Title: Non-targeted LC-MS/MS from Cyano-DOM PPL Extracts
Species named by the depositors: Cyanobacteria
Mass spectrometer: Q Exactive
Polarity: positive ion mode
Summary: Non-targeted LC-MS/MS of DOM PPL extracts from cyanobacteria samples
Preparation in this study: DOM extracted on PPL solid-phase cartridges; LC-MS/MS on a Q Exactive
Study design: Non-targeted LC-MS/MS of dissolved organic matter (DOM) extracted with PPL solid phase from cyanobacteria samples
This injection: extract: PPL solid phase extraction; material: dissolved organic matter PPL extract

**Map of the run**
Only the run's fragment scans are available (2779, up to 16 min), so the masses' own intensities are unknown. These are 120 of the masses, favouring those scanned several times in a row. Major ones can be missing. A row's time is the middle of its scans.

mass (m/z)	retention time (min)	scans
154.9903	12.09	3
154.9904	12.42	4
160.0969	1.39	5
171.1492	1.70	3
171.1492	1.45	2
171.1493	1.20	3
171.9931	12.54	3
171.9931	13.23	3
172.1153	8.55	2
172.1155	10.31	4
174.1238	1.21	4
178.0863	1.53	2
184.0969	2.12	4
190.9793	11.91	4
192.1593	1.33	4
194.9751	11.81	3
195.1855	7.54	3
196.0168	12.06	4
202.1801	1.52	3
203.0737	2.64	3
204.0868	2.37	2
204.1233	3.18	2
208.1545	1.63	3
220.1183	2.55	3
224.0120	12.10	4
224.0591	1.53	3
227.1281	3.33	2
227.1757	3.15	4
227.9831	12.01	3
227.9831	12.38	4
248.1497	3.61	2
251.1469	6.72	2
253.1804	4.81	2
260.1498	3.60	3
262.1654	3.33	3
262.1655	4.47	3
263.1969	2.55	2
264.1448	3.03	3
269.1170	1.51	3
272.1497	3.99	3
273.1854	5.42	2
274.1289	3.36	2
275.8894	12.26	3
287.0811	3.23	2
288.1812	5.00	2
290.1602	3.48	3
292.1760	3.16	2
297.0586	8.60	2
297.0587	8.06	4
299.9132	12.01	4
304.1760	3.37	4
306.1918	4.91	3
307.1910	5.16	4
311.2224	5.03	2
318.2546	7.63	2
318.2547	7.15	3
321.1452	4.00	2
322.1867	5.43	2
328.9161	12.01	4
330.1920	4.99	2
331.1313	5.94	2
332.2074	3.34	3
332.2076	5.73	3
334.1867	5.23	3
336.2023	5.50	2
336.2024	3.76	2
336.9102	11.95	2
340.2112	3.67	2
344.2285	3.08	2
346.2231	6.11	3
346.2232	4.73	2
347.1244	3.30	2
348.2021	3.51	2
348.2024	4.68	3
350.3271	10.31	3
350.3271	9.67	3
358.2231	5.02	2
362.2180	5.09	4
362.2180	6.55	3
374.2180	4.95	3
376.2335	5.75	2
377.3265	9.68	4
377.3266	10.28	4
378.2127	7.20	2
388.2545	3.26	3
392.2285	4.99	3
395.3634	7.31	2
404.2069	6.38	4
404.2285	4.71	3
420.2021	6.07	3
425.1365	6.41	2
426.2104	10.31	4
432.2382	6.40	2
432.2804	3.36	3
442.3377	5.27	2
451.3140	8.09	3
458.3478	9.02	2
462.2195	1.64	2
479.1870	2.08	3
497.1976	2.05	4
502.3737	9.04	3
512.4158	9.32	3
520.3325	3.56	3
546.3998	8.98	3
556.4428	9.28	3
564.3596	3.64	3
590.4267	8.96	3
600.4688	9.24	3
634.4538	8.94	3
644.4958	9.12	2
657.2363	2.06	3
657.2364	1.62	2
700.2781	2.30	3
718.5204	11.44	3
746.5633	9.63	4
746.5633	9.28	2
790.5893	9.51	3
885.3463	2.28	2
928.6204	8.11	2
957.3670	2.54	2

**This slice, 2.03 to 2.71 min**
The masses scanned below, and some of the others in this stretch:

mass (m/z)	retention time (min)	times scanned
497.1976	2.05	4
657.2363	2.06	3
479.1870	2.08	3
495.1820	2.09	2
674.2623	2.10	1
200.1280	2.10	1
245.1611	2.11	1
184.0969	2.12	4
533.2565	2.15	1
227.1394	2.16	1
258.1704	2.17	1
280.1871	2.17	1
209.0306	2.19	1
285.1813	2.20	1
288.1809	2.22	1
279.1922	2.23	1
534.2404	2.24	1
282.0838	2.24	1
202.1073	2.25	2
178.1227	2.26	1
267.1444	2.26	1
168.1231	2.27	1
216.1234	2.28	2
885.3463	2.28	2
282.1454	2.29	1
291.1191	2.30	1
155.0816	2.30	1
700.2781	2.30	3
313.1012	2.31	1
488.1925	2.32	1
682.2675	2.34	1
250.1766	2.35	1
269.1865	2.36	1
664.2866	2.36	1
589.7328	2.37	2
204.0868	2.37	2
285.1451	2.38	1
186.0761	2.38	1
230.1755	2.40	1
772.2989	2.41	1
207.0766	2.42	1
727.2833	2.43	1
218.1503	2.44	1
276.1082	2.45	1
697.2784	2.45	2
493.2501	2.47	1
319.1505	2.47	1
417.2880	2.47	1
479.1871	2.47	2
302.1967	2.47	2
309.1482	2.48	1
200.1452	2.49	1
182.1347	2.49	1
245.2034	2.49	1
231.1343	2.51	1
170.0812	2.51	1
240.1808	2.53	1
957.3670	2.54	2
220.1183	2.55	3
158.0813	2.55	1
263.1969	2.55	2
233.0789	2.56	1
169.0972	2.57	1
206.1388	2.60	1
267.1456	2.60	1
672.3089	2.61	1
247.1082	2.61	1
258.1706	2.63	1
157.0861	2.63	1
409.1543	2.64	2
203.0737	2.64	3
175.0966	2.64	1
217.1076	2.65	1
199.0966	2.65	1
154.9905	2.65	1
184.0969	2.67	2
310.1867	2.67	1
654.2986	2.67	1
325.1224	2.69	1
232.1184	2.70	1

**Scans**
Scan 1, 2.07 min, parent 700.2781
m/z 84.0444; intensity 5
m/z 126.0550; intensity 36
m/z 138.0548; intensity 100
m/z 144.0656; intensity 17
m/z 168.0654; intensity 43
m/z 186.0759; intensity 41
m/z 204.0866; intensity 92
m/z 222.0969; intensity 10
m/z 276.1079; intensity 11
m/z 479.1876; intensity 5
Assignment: Likely formula C27H45N3O18 ([M+H]+, ion C27H46N3O18+). Class: Organooxygen compounds.
Candidates for C27H45N3O18 [M+H]+, with the chance of each: 47% CC(=O)NC1C(O)OC(CO)C(OC2OC(CO)C(OC3OC(CO)C(O)C(O)C3NC(C)=O)C(OC(C)C(=O)O)C2NC(C)=O)C1O; 53% other
Peaks: 84.0444 C4H6NO+; 126.0550 C6H8NO2+; 138.0548 C7H8NO2+; 144.0656 C6H10NO3+; 168.0654 C8H10NO3+; 186.0759 C8H12NO4+; 204.0866 C8H14NO5+; 222.0969 C8H16NO6+; 276.1079 C11H18NO7+; 479.1876 C19H31N2O12+

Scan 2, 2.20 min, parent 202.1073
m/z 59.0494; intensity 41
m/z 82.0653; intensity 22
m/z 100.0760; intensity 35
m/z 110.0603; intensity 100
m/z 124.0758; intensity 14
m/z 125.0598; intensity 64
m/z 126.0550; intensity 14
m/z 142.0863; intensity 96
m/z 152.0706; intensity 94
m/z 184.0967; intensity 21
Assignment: Ion formula C9H16NO4+; adduct and structure open.
Peaks: 59.0494 C3H7O+; 82.0653 C5H8N+; 100.0760 C5H10NO+; 110.0603 C6H8NO+ (loss of C3H8O3); 124.0758 C7H10NO+ (loss of C2H6O3); 125.0598 C7H9O2+ (loss of C2H7NO2); 126.0550 C6H8NO2+ (loss of C3H8O2); 142.0863 C7H12NO2+ (loss of C2H4O2); 152.0706 C8H10NO2+; 184.0967 C9H14NO3+ (loss of H2O)

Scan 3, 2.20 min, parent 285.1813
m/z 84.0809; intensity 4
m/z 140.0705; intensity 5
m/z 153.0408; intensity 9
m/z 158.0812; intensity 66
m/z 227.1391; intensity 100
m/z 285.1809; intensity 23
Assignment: Likely formula C14H24N2O4 ([M+H]+, ion C14H25N2O4+).
Candidates for C14H24N2O4 [M+H]+, with the chance of each: 16% CC(=O)CC1CCCN1CCCNC(=O)CCC(=O)O (in silico); 84% other
Peaks: 140.0705 C7H10NO2+; 158.0812 C7H12NO3+; 227.1391 C11H19N2O3+ (loss of C3H6O); 285.1809 C14H25N2O4+ precursor

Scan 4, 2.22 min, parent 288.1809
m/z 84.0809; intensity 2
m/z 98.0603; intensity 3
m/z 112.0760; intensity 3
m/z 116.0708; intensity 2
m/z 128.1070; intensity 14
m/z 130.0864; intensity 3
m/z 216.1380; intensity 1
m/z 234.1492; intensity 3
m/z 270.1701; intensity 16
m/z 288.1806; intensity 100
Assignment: Likely formula C14H25NO5 ([M+H]+, ion C14H26NO5+).
Peaks: 84.0809 C5H10N+; 98.0603 C5H8NO+; 112.0760 C6H10NO+; 116.0708 C5H10NO2+; 128.1070 C7H14NO+; 130.0864 C6H12NO2+; 216.1380 C14H18NO+; 234.1492 C14H20NO2+ (loss of 3 H2O); 270.1701 C14H24NO4+ (loss of H2O); 288.1806 C14H26NO5+ precursor

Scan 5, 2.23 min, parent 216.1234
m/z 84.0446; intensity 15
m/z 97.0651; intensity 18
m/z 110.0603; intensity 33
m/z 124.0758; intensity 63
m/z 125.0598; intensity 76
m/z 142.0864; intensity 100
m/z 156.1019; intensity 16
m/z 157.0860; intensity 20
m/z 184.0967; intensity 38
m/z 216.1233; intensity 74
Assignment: Ion formula C10H18NO4+; adduct and structure open.
Candidates for C10H19NO5 [M+H-H2O]+, with the chance of each: 15% N-(4-hydroxy-5,6-dimethoxy-2-methyloxan-3-yl)acetamide, COC1OC(C)C(NC(C)=O)C(O)C1OC; 5% COC1C(O)OC(C)C(NC(C)=O)C1OC (in silico); 80% other
Peaks: 84.0446 C4H6NO+; 97.0651 C6H9O+; 110.0603 C6H8NO+; 124.0758 C7H10NO+ (loss of C3H8O3); 125.0598 C7H9O2+ (loss of C3H9NO2); 142.0864 C7H12NO2+ (loss of C3H6O2); 156.1019 C8H14NO2+ (loss of C2H4O2); 157.0860 C8H13O3+ (loss of C2H5NO); 184.0967 C9H14NO3+ (loss of CH4O); 216.1233 C10H18NO4+ precursor

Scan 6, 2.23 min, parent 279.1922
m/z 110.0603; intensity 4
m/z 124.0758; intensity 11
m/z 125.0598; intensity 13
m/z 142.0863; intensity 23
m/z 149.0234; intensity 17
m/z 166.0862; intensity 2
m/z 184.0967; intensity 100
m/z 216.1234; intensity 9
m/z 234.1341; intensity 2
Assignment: Formula candidates: C12H27N2O5+, score 0.67. Under C12H27N2O5+: assigned product ions: 216.1234 C10H18NO4+, 184.0967 C9H14NO3+, 142.0863 C7H12NO2+, 125.0598 C7H9O2+, 124.0758 C7H10NO+.

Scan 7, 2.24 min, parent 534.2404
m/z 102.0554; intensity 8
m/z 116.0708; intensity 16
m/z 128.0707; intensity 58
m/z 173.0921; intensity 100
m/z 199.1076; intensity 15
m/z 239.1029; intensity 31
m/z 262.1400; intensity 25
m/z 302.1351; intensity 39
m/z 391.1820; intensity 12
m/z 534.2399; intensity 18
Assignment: Small ions: 173.0921 C7H13N2O3+, 116.0708 C5H10NO2+, 102.0554 C4H8NO2+.

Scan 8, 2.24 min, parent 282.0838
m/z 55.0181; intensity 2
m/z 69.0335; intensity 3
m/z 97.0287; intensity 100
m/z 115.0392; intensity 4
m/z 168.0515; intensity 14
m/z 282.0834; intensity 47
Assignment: Likely formula C10H11N5O5 ([M+H]+, ion C10H12N5O5+).
Candidates, with the chance of each: 17% Nc1nc2c(nc3n2C2OC(CO3)C(O)C2O)c(=O)[nH]1 as [M+H]+; 14% 8-hydroxyguanosine, Nc1nc2c([nH]c(=O)n2C2OC(CO)C(O)C2O)c(=O)[nH]1 as [M+H-H2O]+; 69% other
Peaks: 97.0287 C5H5O2+; 115.0392 C5H7O3+; 168.0515 C5H6N5O2+; 282.0834 C10H12N5O5+ precursor

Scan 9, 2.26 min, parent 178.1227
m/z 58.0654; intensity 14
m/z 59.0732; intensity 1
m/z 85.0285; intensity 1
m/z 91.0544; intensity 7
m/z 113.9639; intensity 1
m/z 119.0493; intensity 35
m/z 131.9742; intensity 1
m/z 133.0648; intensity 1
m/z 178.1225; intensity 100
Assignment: Ion formula C11H16NO+; adduct and structure open. Class: Benzene and substituted derivatives.
Candidates for C11H16NO [M]+, with the chance of each: 31% (3-formylphenyl)methyl-trimethylazanium, C[N+](C)(C)Cc1cccc(C=O)c1; 27% (2-formylphenyl)methyl-trimethylazanium, C[N+](C)(C)Cc1ccccc1C=O; 16% trimethyl(phenacyl)azanium, C[N+](C)(C)CC(=O)c1ccccc1; 4% (4-formylphenyl)methyl-trimethylazanium, C[N+](C)(C)Cc1ccc(C=O)cc1; 22% other
Peaks: 58.0654 C3H8N+; 91.0544 C7H7+ (loss of C4H9NO); 119.0493 C8H7O+ (loss of C3H9N); 133.0648 C9H9O+ (loss of C2H7N); 178.1225 C11H16NO+ precursor

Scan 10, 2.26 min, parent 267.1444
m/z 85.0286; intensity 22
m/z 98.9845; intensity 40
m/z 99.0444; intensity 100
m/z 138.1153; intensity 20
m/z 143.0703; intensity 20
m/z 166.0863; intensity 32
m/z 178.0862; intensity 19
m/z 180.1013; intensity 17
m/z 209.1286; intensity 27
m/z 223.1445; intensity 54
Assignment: No confident match or formula.

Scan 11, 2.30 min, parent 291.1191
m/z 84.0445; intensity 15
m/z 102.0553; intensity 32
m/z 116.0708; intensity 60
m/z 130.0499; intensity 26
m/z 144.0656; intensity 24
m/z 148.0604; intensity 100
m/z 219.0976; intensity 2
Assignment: [M+H]+ of C11H18N2O7; a weak lead is CC(O)C(=O)NC(C)C(=O)NC(CCC(=O)O)C(=O)O or something close to it. Class: Carboxylic acids and derivatives.
Peaks: 84.0445 C4H6NO+; 102.0553 C4H8NO2+; 116.0708 C5H10NO2+; 130.0499 C5H8NO3+; 144.0656 C6H10NO3+; 148.0604 C5H10NO4+

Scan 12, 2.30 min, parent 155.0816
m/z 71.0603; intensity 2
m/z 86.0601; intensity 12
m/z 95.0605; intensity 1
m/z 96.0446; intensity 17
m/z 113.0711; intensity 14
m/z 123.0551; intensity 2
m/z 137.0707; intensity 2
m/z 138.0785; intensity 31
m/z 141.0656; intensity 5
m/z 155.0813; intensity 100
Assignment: Likely formula C7H10N2O2 ([M+H]+, ion C7H11N2O2+).
Peaks: 71.0603 C3H7N2+ (loss of C4H4O2); 86.0601 C4H8NO+ (loss of C3H3NO); 96.0446 C5H6NO+ (loss of C2H5NO); 113.0711 C5H9N2O+ (loss of C2H2O); 123.0551 C6H7N2O+ (loss of CH4O); 137.0707 C7H9N2O+ (loss of H2O); 138.0785 C7H10N2O+•; 141.0656 C6H9N2O2+ (loss of CH2); 155.0813 C7H11N2O2+ precursor

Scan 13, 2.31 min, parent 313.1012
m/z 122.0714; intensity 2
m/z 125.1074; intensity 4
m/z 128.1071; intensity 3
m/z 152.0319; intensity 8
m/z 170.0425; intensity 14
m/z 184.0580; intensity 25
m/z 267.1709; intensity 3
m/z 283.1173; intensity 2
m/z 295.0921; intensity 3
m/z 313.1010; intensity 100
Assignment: Elutes with scan 11, and together they fit one molecule, C11H18N2O7, as [M+H]+ there and [M+Na]+ here. That would make the ion C11H18N2NaO7+.
Peaks: 125.1074 C7H13N2+; 128.1071 C7H14NO+; 152.0319 C5H7NNaO3+; 170.0425 C5H9NNaO4+; 184.0580 C6H11NNaO4+; 313.1010 C11H18N2NaO7+ precursor

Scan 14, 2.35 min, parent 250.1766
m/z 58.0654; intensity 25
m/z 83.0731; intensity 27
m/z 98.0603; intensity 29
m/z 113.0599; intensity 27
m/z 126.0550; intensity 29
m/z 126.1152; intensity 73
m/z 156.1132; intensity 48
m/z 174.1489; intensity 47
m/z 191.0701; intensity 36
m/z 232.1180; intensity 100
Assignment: Small ions: 98.0603 C5H8NO+, 58.0654 C3H8N+.

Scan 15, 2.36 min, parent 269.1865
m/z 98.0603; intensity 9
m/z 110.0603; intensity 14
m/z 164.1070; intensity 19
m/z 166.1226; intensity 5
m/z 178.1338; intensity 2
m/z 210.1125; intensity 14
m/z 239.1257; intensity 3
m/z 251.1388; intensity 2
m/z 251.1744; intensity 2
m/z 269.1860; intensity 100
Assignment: Ion formula C14H25N2O3+; adduct and structure open.
Peaks: 98.0603 C5H8NO+; 110.0603 C6H8NO+; 164.1070 C10H14NO+; 166.1226 C10H16NO+; 210.1125 C11H16NO3+ (loss of C3H9N); 251.1744 C14H23N2O2+ (loss of H2O); 269.1860 C14H25N2O3+ precursor

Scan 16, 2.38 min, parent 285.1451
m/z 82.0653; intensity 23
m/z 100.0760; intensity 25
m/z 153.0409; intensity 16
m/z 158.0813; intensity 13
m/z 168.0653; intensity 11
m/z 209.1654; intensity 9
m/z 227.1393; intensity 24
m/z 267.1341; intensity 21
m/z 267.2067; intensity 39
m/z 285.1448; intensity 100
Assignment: Best ion formula, uncertain: C13H21N2O5+.
Peaks: 82.0653 C5H8N+; 100.0760 C5H10NO+; 158.0813 C7H12NO3+; 168.0653 C8H10NO3+; 227.1393 C11H19N2O3+ (loss of C2H2O2); 267.1341 C13H19N2O4+ (loss of H2O); 285.1448 C13H21N2O5+ precursor

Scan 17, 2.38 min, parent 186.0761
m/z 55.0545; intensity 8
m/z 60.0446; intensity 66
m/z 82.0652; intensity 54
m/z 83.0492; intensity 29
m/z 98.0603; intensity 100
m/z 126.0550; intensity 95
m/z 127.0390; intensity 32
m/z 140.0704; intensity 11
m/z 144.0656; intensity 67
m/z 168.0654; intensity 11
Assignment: Ion formula C8H12NO4+; adduct and structure open.
Peaks: 55.0545 C4H7+; 60.0446 C2H6NO+; 82.0652 C5H8N+; 83.0492 C5H7O+; 98.0603 C5H8NO+ (loss of C3H4O3); 126.0550 C6H8NO2+ (loss of C2H4O2); 127.0390 C6H7O3+ (loss of C2H5NO); 140.0704 C7H10NO2+ (loss of CH2O2); 144.0656 C6H10NO3+ (loss of C2H2O); 168.0654 C8H10NO3+ (loss of H2O)

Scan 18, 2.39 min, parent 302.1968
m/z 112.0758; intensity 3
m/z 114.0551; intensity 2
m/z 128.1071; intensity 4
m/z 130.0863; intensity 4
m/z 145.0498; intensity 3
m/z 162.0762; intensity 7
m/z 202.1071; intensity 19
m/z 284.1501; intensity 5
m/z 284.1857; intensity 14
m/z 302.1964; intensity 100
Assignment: Likely formula C15H27NO5 ([M+H]+, ion C15H28NO5+).
Candidates for C15H27NO5 [M+H]+, with the chance of each: 27% CC1(C)CC(O)CC(C)(C)N1CCOC(=O)CCC(=O)O; 12% CC1(C)CC(O)CC(C)(C)N1C(CCCC(=O)O)C(=O)O (in silico); 4% CC1(C)CC(O)CC(C)(C)N1CCOC(=O)CCOC=O; 57% other
Peaks: 112.0758 C6H10NO+; 114.0551 C5H8NO2+; 128.1071 C7H14NO+; 130.0863 C6H12NO2+; 145.0498 C6H9O4+; 162.0762 C6H12NO4+; 202.1071 C9H16NO4+; 284.1857 C15H26NO4+ (loss of H2O); 302.1964 C15H28NO5+ precursor

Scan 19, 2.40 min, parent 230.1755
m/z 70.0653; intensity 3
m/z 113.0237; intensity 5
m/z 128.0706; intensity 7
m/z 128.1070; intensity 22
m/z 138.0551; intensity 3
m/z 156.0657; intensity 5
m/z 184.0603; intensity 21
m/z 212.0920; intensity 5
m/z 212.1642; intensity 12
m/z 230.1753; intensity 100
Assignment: Likely formula C12H23NO3 ([M+H]+, ion C12H24NO3+).
Peaks: 70.0653 C4H8N+; 113.0237 C5H5O3+; 128.0706 C6H10NO2+; 128.1070 C7H14NO+; 212.1642 C12H22NO2+ (loss of H2O); 230.1753 C12H24NO3+ precursor

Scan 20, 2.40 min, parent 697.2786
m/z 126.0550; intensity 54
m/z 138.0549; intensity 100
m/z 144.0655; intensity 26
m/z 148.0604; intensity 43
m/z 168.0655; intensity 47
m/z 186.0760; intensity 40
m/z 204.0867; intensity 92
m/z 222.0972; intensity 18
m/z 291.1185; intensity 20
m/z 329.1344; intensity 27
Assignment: Likely formula C27H44N4O17 ([M+H]+, ion C27H45N4O17+).
Candidates for C27H44N4O17 [M+H]+, with the chance of each: 36% (NAG)(NAM)-Ae, CC(=O)NC1C(OC2C(CO)OC(O)C(NC(C)=O)C2OC(C)C(=O)NC(C)C(=O)NC(CCC(=O)O)C(=O)O)OC(CO)C(O)C1O; 64% other
Peaks: 126.0550 C6H8NO2+; 138.0549 C7H8NO2+; 144.0655 C6H10NO3+; 148.0604 C5H10NO4+; 168.0655 C8H10NO3+; 186.0760 C8H12NO4+; 204.0867 C8H14NO5+; 222.0972 C8H16NO6+

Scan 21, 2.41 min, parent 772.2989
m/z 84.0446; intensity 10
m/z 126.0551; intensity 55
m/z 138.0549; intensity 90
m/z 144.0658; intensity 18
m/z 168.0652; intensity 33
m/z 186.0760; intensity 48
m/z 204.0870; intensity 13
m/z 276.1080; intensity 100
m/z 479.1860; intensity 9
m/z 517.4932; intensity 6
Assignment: Likely formula C30H49N3O20 ([M+H]+, ion C30H50N3O20+). Class: Organooxygen compounds.
Candidates for C30H49N3O20 [M+H]+, with the chance of each: 47% CC(=O)NC1C(OC2C(CO)OC(O)C(NC(C)=O)C2OC(C)C(=O)O)OC(CO)C(OC2OC(CO)C(O)C(OC(C)C(=O)O)C2NC(C)=O)C1O; 4% CC(=O)NC1C(OC2C(CO)OC(OC3C(CO)OC(O)C(NC(C)=O)C3OC(C)C(=O)O)C(NC(C)=O)C2OC(C)C(=O)O)OC(CO)C(O)C1O (in silico); 49% other
Peaks: 84.0446 C4H6NO+; 126.0551 C6H8NO2+; 138.0549 C7H8NO2+; 144.0658 C6H10NO3+; 168.0652 C8H10NO3+; 186.0760 C8H12NO4+; 204.0870 C8H14NO5+; 276.1080 C11H18NO7+; 479.1860 C19H31N2O12+

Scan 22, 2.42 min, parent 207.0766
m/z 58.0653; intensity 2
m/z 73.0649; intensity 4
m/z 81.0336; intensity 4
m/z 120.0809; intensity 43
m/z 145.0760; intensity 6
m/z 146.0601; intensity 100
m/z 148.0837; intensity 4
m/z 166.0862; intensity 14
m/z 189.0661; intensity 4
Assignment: Best ion formula, uncertain: C10H11N2O3+.
Candidates for C10H10N2O3 [M+H]+, with the chance of each: 10% 2-amino-2-[2-(4-hydroxyphenyl)ethenylimino]acetic acid, N=C(NC=Cc1ccc(O)cc1)C(=O)O; 90% other
Peaks: 81.0336 C5H5O+; 120.0809 C8H10N+ (loss of C2HNO3); 145.0760 C9H9N2+ (loss of CH2O3); 146.0601 C9H8NO+ (loss of CH3NO2)

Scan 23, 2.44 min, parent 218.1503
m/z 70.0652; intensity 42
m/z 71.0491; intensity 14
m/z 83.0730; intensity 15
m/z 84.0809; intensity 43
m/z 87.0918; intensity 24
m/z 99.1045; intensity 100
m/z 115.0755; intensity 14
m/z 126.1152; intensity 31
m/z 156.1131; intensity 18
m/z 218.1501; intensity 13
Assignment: Best ion formula, uncertain: C9H20N3O3+.
Peaks: 70.0652 C4H8N+; 71.0491 C4H7O+; 84.0809 C5H10N+; 87.0918 C4H11N2+; 115.0755 C6H11O2+; 156.1131 C7H14N3O+ (loss of C2H6O2); 218.1501 C9H20N3O3+ precursor

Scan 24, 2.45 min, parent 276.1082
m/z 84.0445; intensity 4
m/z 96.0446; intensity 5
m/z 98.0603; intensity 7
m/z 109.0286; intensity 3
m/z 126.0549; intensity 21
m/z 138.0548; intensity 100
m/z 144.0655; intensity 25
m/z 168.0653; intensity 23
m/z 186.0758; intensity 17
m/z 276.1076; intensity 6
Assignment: Ion formula C11H18NO7+; adduct and structure open. Class: Organooxygen compounds.
Peaks: 84.0445 C4H6NO+; 96.0446 C5H6NO+; 98.0603 C5H8NO+; 126.0549 C6H8NO2+; 138.0548 C7H8NO2+; 144.0655 C6H10NO3+; 168.0653 C8H10NO3+; 186.0758 C8H12NO4+ (loss of C3H6O3); 276.1076 C11H18NO7+ precursor

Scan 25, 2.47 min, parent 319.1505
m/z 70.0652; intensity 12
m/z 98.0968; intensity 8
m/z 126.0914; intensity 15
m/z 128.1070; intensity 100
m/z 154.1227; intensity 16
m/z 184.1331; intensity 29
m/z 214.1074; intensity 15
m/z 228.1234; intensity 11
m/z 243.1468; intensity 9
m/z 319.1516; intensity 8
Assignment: Best ion formula, uncertain: C13H23N2O7+.
Peaks: 70.0652 C4H8N+; 98.0968 C6H12N+; 126.0914 C7H12NO+; 128.1070 C7H14NO+; 154.1227 C9H16NO+; 184.1331 C10H18NO2+; 214.1074 C10H16NO4+; 228.1234 C11H18NO4+ (loss of C2H5NO3); 319.1516 C13H23N2O7+ precursor

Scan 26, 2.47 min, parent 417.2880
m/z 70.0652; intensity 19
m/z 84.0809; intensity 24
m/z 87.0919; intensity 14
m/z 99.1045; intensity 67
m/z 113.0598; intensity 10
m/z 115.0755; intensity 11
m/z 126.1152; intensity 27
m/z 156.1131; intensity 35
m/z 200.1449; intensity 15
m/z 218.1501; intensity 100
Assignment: Small ions: 87.0919 C4H11N2+, 84.0809 C5H10N+, 70.0652 C4H8N+. Commonly read as 84.0809 (lysine or pipecolate immonium), 70.0652 (proline immonium), though other structures fit.

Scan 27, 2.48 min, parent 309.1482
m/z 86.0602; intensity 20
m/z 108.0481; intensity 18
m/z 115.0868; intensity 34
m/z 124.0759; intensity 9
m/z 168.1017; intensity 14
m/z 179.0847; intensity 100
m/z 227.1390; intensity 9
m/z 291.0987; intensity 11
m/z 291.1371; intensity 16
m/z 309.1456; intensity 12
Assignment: Likely formula C12H24N2O5S ([M+H]+, ion C12H25N2O5S+). Class: Carboxylic acids and derivatives. This scan alone may not settle the call.
Peaks: 86.0602 C4H8NO+; 108.0481 C3H10NOS+; 115.0868 C5H11N2O+; 124.0759 C7H10NO+; 168.1017 C9H14NO2+; 179.0847 C6H15N2O2S+; 227.1390 C11H19N2O3+; 291.1371 C12H23N2O4S+ (loss of H2O); 309.1456 C12H25N2O5S+ precursor

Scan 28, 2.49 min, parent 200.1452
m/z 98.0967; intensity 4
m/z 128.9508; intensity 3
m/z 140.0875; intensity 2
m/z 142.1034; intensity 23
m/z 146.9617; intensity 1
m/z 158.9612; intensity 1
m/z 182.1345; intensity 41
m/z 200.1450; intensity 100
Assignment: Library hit: Triisopropanolamine borate; C9H18BNO3; [M+H]+; CC1CN2CC(C)OB(O1)OC(C)C2.

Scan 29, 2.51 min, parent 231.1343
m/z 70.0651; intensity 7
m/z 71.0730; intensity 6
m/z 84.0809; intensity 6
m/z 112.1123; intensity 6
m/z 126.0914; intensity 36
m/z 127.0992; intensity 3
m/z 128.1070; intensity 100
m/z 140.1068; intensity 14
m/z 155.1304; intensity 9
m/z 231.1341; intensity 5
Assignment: Likely formula C10H18N2O4 ([M+H]+, ion C10H19N2O4+).
Peaks: 70.0651 C4H8N+; 84.0809 C5H10N+; 112.1123 C7H14N+; 126.0914 C7H12NO+; 128.1070 C7H14NO+; 140.1068 C8H14NO+ (loss of C2H5NO3); 231.1341 C10H19N2O4+ precursor

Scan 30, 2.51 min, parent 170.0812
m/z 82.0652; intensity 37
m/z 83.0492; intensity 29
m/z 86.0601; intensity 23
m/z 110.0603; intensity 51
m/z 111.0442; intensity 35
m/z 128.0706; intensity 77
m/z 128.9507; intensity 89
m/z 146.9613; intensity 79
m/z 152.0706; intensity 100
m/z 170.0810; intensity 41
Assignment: Ion formula C8H12NO3+; adduct and structure open.
Peaks: 82.0652 C5H8N+ (loss of C3H4O3); 83.0492 C5H7O+ (loss of C3H5NO2); 86.0601 C4H8NO+ (loss of C4H4O2); 110.0603 C6H8NO+ (loss of C2H4O2); 111.0442 C6H7O2+ (loss of C2H5NO); 128.0706 C6H10NO2+ (loss of C2H2O); 152.0706 C8H10NO2+ (loss of H2O); 170.0810 C8H12NO3+ precursor

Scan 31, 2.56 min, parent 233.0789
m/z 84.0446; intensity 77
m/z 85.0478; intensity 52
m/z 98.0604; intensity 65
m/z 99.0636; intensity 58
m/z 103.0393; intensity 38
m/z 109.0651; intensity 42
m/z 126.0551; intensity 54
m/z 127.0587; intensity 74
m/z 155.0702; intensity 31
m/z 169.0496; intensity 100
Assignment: Small ions: 109.0651 C7H9O+, 103.0393 C4H7O3+, 98.0604 C5H8NO+, 84.0446 C4H6NO+. Commonly read as 84.0446 (glutamate or glutamine fragment), though other structures fit.

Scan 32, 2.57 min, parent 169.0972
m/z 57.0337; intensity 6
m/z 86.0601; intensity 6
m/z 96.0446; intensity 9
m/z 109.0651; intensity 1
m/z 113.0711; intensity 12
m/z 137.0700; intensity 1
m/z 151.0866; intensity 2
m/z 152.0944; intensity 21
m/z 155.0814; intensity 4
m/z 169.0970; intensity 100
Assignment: Likely formula C8H12N2O2 ([M+H]+, ion C8H13N2O2+).
Peaks: 57.0337 C3H5O+; 86.0601 C4H8NO+ (loss of C4H5NO); 96.0446 C5H6NO+ (loss of C3H7NO); 109.0651 C7H9O+ (loss of CH4N2O); 113.0711 C5H9N2O+ (loss of C3H4O); 151.0866 C8H11N2O+ (loss of H2O); 152.0944 C8H12N2O+•; 155.0814 C7H11N2O2+ (loss of CH2); 169.0970 C8H13N2O2+ precursor

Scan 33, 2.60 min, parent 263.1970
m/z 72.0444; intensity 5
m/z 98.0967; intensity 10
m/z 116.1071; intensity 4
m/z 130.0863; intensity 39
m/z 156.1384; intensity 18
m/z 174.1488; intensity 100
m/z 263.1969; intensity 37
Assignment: Likely formula C12H26N2O4 ([M+H]+, ion C12H27N2O4+).
Peaks: 72.0444 C3H6NO+; 98.0967 C6H12N+; 116.1071 C6H14NO+; 130.0863 C6H12NO2+; 156.1384 C9H18NO+; 174.1488 C9H20NO2+ (loss of C3H7NO2); 263.1969 C12H27N2O4+ precursor

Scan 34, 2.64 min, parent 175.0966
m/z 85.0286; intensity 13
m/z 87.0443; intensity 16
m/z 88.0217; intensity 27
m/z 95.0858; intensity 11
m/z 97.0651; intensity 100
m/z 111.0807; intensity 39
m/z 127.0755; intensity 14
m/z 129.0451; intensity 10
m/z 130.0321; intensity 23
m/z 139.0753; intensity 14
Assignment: Likely formula C8H14O4 ([M+H]+, ion C8H15O4+).
Peaks: 85.0286 C4H5O2+ (loss of C4H10O2); 87.0443 C4H7O2+ (loss of C4H8O2); 95.0858 C7H11+ (loss of CH4O4); 97.0651 C6H9O+ (loss of C2H6O3); 111.0807 C7H11O+ (loss of CH2O2 + H2O); 127.0755 C7H11O2+ (loss of CH4O2); 139.0753 C8H11O2+ (loss of 2 H2O)

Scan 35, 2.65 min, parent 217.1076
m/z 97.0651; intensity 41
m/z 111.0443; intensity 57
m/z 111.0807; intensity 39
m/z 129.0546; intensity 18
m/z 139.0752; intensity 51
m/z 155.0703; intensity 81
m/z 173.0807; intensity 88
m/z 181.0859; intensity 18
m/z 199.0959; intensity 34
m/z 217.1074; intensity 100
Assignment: Likely formula C10H16O5 ([M+H]+, ion C10H17O5+). This scan alone may not settle the call.
Peaks: 97.0651 C6H9O+; 111.0443 C6H7O2+; 111.0807 C7H11O+; 129.0546 C6H9O3+ (loss of C4H8O2); 139.0752 C8H11O2+ (loss of C2H6O3); 155.0703 C8H11O3+ (loss of C2H6O2); 173.0807 C8H13O4+ (loss of C2H4O); 181.0859 C10H13O3+ (loss of 2 H2O); 199.0959 C10H15O4+ (loss of H2O); 217.1074 C10H17O5+ precursor

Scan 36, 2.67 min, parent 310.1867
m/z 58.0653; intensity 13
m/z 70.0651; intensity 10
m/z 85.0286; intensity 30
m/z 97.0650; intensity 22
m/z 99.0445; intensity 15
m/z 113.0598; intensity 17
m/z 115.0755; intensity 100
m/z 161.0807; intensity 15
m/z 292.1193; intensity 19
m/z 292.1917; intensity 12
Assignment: Likely formula C13H24O7 ([M+NH4]+, ion C13H28NO7+).
Candidates for C13H24O7 [M+NH4]+, with the chance of each: 8% COC1CC(OC2C(O)CC(O)OC2C)OC(C)C1O; 6% COC1C(O)C(C)OC(OC2CCC(O)C(C)O2)C1O (in silico); 5% COC1OC(C)C(O)C(OC2CCC(O)C(C)O2)C1O; 3% COC1C(O)OC(C)C(O)C1OC1CCC(O)C(C)O1 (in silico); 78% other
Peaks: 85.0286 C4H5O2+; 97.0650 C6H9O+; 99.0445 C5H7O2+; 113.0598 C6H9O2+; 115.0755 C6H11O2+; 161.0807 C7H13O4+

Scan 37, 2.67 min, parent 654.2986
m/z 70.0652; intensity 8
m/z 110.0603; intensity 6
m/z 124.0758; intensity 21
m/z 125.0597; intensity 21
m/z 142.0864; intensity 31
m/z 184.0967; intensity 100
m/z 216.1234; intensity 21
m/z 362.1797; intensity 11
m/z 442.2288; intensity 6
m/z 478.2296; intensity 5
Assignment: Best ion formula, uncertain: C28H48NO16+. Another ion of the same compound would help confirm this.
Peaks: 70.0652 C4H8N+; 110.0603 C6H8NO+; 124.0758 C7H10NO+; 125.0597 C7H9O2+; 142.0864 C7H12NO2+; 184.0967 C9H14NO3+; 216.1234 C10H18NO4+; 362.1797 C16H28NO8+; 442.2288 C18H36NO11+; 478.2296 C21H36NO11+

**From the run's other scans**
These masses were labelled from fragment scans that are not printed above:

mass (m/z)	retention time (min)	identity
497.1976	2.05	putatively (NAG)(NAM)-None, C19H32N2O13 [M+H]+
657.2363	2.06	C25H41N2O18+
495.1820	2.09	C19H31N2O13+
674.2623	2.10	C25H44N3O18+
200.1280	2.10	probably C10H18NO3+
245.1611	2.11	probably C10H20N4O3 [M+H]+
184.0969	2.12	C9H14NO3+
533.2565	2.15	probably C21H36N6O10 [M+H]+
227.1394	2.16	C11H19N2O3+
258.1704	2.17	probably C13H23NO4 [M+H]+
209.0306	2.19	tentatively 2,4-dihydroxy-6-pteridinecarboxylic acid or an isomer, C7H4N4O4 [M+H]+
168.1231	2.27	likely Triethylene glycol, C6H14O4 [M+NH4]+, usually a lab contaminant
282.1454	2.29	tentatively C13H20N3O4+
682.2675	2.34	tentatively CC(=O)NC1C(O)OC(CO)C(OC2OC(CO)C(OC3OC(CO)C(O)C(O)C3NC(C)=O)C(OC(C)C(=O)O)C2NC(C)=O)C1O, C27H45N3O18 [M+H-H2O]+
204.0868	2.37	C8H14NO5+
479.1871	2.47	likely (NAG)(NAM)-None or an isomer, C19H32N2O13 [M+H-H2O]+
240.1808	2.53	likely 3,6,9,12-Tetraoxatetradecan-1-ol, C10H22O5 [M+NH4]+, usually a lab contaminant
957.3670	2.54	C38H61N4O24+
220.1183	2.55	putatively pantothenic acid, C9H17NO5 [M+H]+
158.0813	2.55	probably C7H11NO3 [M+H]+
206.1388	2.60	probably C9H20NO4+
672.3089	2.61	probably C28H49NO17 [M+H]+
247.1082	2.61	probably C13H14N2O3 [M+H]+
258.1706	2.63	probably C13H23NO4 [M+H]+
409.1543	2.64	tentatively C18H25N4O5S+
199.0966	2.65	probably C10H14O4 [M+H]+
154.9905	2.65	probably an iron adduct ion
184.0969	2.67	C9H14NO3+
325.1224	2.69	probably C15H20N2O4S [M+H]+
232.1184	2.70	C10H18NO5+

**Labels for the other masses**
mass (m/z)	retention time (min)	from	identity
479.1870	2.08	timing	probably [M+H-H2O]+ of the molecule that gives 497.1976 (putatively (NAG)(NAM)-None)
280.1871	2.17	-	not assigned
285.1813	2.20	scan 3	probably C14H24N2O4 [M+H]+
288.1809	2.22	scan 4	probably C14H25NO5 [M+H]+
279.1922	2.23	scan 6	not assigned
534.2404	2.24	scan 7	not assigned
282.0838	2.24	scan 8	probably C10H11N5O5 [M+H]+
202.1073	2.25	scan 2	C9H16NO4+
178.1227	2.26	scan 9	C11H16NO+
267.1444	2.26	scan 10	not assigned
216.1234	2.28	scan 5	C10H18NO4+
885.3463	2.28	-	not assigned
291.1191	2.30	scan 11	tentatively CC(O)C(=O)NC(C)C(=O)NC(CCC(=O)O)C(=O)O or an isomer, C11H18N2O7 [M+H]+
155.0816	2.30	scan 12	probably C7H10N2O2 [M+H]+
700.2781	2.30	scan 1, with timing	probably [M+H]+ of the molecule that gives 682.2675 (C27H45N3O18)
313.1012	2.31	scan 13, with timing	probably [M+Na]+ of the molecule that gives 291.1191 (tentatively CC(O)C(=O)NC(C)C(=O)NC(CCC(=O)O)C(=O)O or an isomer)
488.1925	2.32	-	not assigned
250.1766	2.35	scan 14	not assigned
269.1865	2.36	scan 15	C14H25N2O3+
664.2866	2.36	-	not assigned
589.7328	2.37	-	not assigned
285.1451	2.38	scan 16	tentatively C13H21N2O5+
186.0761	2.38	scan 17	C8H12NO4+
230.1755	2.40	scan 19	probably C12H23NO3 [M+H]+
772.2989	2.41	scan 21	probably C30H49N3O20 [M+H]+
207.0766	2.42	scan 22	tentatively C10H11N2O3+
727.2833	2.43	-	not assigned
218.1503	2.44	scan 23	tentatively C9H20N3O3+
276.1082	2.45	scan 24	C11H18NO7+
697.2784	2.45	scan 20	probably C27H44N4O17 [M+H]+
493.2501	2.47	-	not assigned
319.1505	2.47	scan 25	tentatively C13H23N2O7+
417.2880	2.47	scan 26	not assigned
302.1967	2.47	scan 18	probably C15H27NO5 [M+H]+
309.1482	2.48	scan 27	probably C12H24N2O5S [M+H]+
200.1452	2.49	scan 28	putatively Triisopropanolamine borate, C9H18BNO3 [M+H]+, usually a lab contaminant
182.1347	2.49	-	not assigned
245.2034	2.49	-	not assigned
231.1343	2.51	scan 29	probably C10H18N2O4 [M+H]+
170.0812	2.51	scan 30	C8H12NO3+
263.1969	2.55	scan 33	probably C12H26N2O4 [M+H]+
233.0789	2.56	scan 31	not assigned
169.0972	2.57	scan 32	probably C8H12N2O2 [M+H]+
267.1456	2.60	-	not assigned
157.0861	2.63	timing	probably [M+H-H2O]+ of the molecule that gives 175.0966 (C8H14O4)
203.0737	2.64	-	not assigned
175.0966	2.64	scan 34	probably C8H14O4 [M+H]+
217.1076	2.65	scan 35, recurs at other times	probably C10H16O5 [M+H]+ (perhaps background, or a peak's tail)
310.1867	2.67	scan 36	probably C13H24O7 [M+NH4]+
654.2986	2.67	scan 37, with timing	probably [M+H-H2O]+ of the molecule that gives 672.3089 (C28H49NO17)

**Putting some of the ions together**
- At 2.05 min, 2 masses probably come from one molecule, putatively (NAG)(NAM)-None (C19H32N2O13): 497.1976 [M+H]+ and 479.1870 [M+H-H2O]+.
- At 2.30 min, 2 masses probably come from one molecule, tentatively CC(O)C(=O)NC(C)C(=O)NC(CCC(=O)O)C(=O)O or an isomer (C11H18N2O7): 291.1191 [M+H]+ and 313.1012 [M+Na]+.
- At 2.34 min, 2 masses probably come from one molecule, tentatively CC(=O)NC1C(O)OC(CO)C(OC2OC(CO)C(OC3OC(CO)C(O)C(O)C3NC(C)=O)C(OC(C)C(=O)O)C2NC(C)=O)C1O (C27H45N3O18): 682.2675 [M+H-H2O]+ and 700.2781 [M+H]+.
- At 2.61 min, 2 masses probably come from one molecule, C28H49NO17: 672.3089 [M+H]+ and 654.2986 [M+H-H2O]+.
- At 2.64 min, 2 masses probably come from one molecule, C8H14O4: 175.0966 [M+H]+ and 157.0861 [M+H-H2O]+.